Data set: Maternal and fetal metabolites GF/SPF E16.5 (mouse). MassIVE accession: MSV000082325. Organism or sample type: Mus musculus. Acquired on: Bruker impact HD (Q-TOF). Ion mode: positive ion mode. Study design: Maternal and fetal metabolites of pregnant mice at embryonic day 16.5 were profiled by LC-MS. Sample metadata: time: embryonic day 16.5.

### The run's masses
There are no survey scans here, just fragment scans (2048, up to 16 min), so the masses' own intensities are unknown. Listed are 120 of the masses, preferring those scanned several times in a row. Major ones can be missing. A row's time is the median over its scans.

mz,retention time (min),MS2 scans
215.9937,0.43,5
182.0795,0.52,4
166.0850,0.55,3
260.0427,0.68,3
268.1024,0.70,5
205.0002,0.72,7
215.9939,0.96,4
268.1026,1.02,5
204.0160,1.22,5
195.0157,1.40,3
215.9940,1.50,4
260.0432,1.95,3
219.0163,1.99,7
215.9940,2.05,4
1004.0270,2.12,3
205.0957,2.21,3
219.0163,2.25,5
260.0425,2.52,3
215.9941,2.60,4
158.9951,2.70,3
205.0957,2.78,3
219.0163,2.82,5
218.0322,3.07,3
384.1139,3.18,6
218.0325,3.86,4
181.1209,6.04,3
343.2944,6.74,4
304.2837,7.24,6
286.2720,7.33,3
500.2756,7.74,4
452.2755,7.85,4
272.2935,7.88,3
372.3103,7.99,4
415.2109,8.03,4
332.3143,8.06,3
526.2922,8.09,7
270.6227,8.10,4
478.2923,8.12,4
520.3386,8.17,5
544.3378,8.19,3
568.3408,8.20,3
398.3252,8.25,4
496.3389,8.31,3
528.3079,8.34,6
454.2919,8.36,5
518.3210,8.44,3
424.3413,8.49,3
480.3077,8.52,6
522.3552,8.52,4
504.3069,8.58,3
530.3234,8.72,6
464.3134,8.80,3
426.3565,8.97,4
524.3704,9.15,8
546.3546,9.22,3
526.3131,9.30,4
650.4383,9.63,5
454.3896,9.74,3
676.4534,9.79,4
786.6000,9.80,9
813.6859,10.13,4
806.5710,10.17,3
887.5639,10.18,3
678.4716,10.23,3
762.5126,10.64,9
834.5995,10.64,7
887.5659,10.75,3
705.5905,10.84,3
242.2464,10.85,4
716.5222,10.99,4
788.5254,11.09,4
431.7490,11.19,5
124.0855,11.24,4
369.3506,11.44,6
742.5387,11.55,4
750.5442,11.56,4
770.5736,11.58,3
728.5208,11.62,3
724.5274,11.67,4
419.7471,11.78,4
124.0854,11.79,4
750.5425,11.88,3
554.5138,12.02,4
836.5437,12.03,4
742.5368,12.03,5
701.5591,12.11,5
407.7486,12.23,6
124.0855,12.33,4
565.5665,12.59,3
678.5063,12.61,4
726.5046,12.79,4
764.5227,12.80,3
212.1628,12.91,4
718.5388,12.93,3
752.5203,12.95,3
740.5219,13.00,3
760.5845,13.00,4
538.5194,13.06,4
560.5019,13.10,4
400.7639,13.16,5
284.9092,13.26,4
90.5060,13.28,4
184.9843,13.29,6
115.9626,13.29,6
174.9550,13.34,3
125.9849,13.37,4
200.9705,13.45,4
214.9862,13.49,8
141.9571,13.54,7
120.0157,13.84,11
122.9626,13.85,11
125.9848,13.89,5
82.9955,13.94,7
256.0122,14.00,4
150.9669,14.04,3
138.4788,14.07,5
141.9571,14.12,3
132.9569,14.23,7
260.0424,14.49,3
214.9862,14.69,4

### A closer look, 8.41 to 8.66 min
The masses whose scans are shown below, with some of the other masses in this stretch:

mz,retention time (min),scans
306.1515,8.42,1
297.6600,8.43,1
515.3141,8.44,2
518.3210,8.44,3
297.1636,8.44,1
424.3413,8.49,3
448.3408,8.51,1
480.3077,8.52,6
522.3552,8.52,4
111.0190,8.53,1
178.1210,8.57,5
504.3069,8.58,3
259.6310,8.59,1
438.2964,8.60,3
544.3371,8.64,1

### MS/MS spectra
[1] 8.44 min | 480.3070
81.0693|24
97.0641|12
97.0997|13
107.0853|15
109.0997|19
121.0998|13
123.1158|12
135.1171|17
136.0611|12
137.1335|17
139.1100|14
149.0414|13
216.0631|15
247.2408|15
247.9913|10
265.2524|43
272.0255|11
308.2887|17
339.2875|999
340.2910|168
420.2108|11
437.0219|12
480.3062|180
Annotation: [M+H]+ of LPE 18:1, C23H46NO7P (rule-based lipid annotation). Double-bond position and branching are not determined.
Peaks: m/z 480.3062 precursor; m/z 339.2875 C21H39O3+; m/z 265.2524 C18H33O+

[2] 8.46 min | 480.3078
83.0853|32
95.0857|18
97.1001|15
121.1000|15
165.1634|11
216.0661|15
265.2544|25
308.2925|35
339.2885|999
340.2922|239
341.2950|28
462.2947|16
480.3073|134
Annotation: LPE 18:1, C23H46NO7P, [M+H]+; lysophosphatidylethanolamine by its class-specific fragments. The chain is known only by its carbons and double bonds.
Peaks: m/z 480.3073 precursor; m/z 339.2885 C21H39O3+

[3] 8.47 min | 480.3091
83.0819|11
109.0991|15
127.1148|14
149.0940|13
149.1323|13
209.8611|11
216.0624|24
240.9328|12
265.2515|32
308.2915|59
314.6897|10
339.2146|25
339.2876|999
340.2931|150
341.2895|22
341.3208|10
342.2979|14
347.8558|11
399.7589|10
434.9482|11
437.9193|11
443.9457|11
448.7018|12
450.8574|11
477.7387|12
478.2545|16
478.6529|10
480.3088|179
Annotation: Fragments are those of a lysophosphatidylethanolamine. Mass fits LPE 18:1, C23H46NO7P, as [M+H]+.
Peaks: m/z 480.3088 precursor; m/z 339.2876 C21H39O3+

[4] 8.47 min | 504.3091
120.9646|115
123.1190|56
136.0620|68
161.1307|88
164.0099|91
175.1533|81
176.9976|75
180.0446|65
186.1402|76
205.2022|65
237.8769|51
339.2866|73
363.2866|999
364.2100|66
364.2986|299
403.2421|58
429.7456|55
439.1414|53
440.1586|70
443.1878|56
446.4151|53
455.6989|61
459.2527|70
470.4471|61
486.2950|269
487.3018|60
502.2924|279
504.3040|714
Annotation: lysophosphatidylethanolamine; LPE 20:3; C25H46NO7P; [M+H]+.
Peaks: m/z 504.3040 precursor; m/z 486.2950 C25H45NO6P+ (loss of H2O); m/z 364.2986 C19H43NO3P+; m/z 363.2866 C23H39O3+; m/z 339.2866 C21H39O3+; m/z 164.0099 C4H7NO4P+

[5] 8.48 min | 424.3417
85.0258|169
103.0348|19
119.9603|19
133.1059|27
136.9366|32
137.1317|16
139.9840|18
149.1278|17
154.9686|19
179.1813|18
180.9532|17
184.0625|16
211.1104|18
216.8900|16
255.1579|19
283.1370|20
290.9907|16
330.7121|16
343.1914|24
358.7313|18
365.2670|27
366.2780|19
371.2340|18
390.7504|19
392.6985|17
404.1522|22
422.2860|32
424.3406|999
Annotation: Ion formula probably C25H46NO4+.

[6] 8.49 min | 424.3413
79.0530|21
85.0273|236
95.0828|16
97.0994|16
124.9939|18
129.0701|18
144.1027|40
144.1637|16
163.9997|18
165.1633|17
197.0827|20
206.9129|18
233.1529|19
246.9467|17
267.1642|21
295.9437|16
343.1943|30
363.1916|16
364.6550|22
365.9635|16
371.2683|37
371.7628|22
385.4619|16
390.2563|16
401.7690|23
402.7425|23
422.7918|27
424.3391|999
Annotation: Composition C25H46NO4+; not identified further. Estimated probability 0.95. Likely class: Fatty Acyls.
Peaks: m/z 424.3391 precursor; m/z 233.1529 C15H21O2+; m/z 165.1633 C12H21+; m/z 129.0701 C10H9+; m/z 85.0273 C4H5O2+; m/z 79.0530 C6H7+

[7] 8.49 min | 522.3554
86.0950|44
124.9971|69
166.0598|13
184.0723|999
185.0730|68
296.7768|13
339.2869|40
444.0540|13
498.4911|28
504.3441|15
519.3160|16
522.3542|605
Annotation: Composition C26H53NO7P+; not identified further. Estimated probability 1.00. Likely class: Glycerophospholipids.
Peaks: m/z 522.3542 precursor; m/z 184.0723 C5H15NO4P+; m/z 86.0950 C5H12N+

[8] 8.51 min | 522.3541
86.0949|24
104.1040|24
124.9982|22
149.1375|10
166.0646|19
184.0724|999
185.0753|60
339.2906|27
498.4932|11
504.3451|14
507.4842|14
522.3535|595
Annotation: Composition C26H53NO7P+; not identified further. Estimated probability 1.00. Likely class: Glycerophospholipids.
Peaks: m/z 522.3535 precursor; m/z 184.0724 C5H15NO4P+

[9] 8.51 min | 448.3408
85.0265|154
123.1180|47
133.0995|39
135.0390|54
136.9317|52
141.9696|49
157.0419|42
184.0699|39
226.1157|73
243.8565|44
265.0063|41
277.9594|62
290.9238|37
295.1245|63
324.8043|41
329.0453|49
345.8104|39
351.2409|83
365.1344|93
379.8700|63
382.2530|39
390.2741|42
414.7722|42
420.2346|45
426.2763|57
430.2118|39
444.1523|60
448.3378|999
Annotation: Ion formula probably C27H46NO4+.

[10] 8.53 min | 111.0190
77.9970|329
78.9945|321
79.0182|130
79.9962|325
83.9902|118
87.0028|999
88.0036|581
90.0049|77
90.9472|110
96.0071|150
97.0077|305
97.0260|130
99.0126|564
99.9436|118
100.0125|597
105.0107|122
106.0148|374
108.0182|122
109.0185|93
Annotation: No formula scored well. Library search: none.

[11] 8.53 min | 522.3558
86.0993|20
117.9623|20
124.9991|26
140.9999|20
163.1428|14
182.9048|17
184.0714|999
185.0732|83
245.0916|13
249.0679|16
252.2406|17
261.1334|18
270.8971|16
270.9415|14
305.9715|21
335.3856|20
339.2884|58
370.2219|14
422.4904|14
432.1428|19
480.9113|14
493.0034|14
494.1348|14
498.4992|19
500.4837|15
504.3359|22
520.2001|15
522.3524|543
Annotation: Composition C26H53NO7P+; not identified further. Estimated probability 1.00. Likely class: Glycerophospholipids.
Peaks: m/z 522.3524 precursor; m/z 339.2884 C21H39O3+; m/z 184.0714 C5H15NO4P+

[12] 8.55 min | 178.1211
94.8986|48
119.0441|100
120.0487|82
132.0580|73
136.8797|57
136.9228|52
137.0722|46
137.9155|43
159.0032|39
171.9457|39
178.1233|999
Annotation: Ion formula probably C11H16NO+. A better scan would help confirm this.

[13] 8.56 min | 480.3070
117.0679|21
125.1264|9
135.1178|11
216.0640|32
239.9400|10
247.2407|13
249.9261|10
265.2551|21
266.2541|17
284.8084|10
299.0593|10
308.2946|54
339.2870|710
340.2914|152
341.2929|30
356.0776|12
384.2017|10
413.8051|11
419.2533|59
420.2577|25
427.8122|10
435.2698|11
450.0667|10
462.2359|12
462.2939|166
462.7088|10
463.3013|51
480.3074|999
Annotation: Lipid: LPE 18:1 (C23H46NO7P, [M+H]+). The chain is known only by its carbons and double bonds.
Peaks: m/z 480.3074 precursor; m/z 462.2939 C23H45NO6P+ (loss of H2O); m/z 419.2533 C21H40O6P+ (loss of C2H7NO); m/z 339.2870 C21H39O3+; m/z 308.2946 C20H38NO+

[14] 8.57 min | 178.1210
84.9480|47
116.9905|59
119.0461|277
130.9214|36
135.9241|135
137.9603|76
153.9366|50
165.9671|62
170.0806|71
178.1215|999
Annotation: Ion formula probably C11H16NO+. A better scan would help confirm this.

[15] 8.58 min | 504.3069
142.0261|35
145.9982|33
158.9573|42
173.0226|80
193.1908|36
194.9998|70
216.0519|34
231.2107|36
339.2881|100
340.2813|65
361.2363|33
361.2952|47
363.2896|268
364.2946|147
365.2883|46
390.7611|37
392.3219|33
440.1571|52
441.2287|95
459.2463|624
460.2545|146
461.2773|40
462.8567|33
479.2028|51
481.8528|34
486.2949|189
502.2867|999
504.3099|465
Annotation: Ion formula probably C25H47NO7P+. A better scan would help confirm this. Estimated probability 0.82.
Peaks: m/z 504.3099 precursor; m/z 486.2949 C25H45NO6P+ (loss of H2O); m/z 460.2545 C23H41O7P+•; m/z 459.2463 C23H40O7P+ (loss of C2H7N); m/z 364.2946 C19H43NO3P+; m/z 363.2896 C23H39O3+; m/z 340.2813 C20H38NO3+; m/z 339.2881 C21H39O3+

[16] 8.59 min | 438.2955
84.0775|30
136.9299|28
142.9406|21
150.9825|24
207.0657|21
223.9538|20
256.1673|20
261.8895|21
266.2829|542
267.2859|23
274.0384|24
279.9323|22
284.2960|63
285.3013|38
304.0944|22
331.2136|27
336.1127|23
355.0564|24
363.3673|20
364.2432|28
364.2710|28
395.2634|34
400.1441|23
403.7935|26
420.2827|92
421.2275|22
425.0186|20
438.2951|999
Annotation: A weak lead: LPE O-16:1, C21H44NO6P, [M+H]+. Estimated probability 0.57.
Peaks: m/z 438.2951 precursor; m/z 284.2960 C18H38NO+; m/z 266.2829 C18H36N+

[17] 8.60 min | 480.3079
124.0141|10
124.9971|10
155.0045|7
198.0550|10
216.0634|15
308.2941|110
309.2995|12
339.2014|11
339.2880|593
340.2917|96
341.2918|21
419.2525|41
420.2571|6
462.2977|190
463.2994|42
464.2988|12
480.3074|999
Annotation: Level 3: LPE 18:1 | C23H46NO7P | [M+H]+.
Peaks: m/z 480.3074 precursor; m/z 462.2977 C23H45NO6P+ (loss of H2O); m/z 419.2525 C21H40O6P+ (loss of C2H7NO); m/z 339.2880 C21H39O3+; m/z 308.2941 C20H38NO+

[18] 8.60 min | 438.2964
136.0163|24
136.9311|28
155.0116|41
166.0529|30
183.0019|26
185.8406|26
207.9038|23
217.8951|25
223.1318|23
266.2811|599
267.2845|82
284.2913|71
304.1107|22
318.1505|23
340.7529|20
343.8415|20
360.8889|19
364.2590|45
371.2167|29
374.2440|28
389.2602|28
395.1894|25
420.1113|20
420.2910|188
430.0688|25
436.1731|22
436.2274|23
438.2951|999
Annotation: Composition C21H45NO6P+; not identified further.

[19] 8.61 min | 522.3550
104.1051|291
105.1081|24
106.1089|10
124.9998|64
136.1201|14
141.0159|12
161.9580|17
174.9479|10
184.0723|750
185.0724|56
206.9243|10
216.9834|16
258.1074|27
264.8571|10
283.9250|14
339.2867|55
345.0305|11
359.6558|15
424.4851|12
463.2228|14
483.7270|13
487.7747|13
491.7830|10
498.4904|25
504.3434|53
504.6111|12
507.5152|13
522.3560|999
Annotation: Composition C26H53NO7P+; not identified further. Estimated probability 1.00. Likely class: Glycerophospholipids.
Peaks: m/z 522.3560 precursor; m/z 504.3434 C26H51NO6P+ (loss of H2O); m/z 339.2867 C21H39O3+; m/z 184.0723 C5H15NO4P+; m/z 124.9998 C2H6O4P+

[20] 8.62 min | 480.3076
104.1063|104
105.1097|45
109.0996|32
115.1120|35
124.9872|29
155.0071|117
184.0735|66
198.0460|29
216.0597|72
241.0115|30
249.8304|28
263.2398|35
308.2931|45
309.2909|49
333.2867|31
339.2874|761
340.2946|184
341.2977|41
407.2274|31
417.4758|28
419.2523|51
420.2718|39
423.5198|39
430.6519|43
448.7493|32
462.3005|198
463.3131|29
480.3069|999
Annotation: Composition C23H47NO7P+; not identified further. Estimated probability 0.96. Likely class: Glycerophospholipids. A better scan would help confirm this.
Peaks: m/z 480.3069 precursor; m/z 419.2523 C21H40O6P+ (loss of C2H7NO); m/z 339.2874 C21H39O3+; m/z 308.2931 C20H38NO+; m/z 184.0735 C5H15NO4P+; m/z 115.1120 C7H15O+; m/z 104.1063 C5H14NO+

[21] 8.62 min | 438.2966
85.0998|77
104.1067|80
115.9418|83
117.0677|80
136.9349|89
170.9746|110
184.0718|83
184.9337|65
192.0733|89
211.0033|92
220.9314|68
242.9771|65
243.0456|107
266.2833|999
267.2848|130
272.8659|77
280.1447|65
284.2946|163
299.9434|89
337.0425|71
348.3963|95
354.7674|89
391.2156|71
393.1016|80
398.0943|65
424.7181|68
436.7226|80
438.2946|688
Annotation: Ion formula probably C21H45NO6P+. Estimated probability 0.81.
Peaks: m/z 438.2946 precursor; m/z 284.2946 C18H38NO+; m/z 266.2833 C18H36N+; m/z 184.0718 C5H15NO4P+; m/z 104.1067 C5H14NO+; m/z 85.0998 C6H13+

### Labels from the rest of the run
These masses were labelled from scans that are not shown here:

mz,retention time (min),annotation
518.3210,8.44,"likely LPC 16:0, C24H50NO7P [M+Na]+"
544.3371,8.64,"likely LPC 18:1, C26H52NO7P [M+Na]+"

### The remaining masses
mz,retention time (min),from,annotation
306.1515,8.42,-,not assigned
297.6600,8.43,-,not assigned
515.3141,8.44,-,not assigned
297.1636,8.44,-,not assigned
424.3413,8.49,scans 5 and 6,tentatively C25H46NO4+
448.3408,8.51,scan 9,tentatively C27H46NO4+
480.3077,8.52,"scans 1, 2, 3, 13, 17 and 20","LPE 18:1, C23H46NO7P [M+H]+"
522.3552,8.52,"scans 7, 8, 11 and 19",C26H53NO7P+
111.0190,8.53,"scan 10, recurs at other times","not assigned (perhaps background, or a peak's tail)"
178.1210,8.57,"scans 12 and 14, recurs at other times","tentatively C11H16NO+ (perhaps background, or a peak's tail)"
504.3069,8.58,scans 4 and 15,"LPE 20:3, C25H46NO7P [M+H]+"
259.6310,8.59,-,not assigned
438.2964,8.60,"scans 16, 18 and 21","tentatively LPE O-16:1, C21H44NO6P [M+H]+"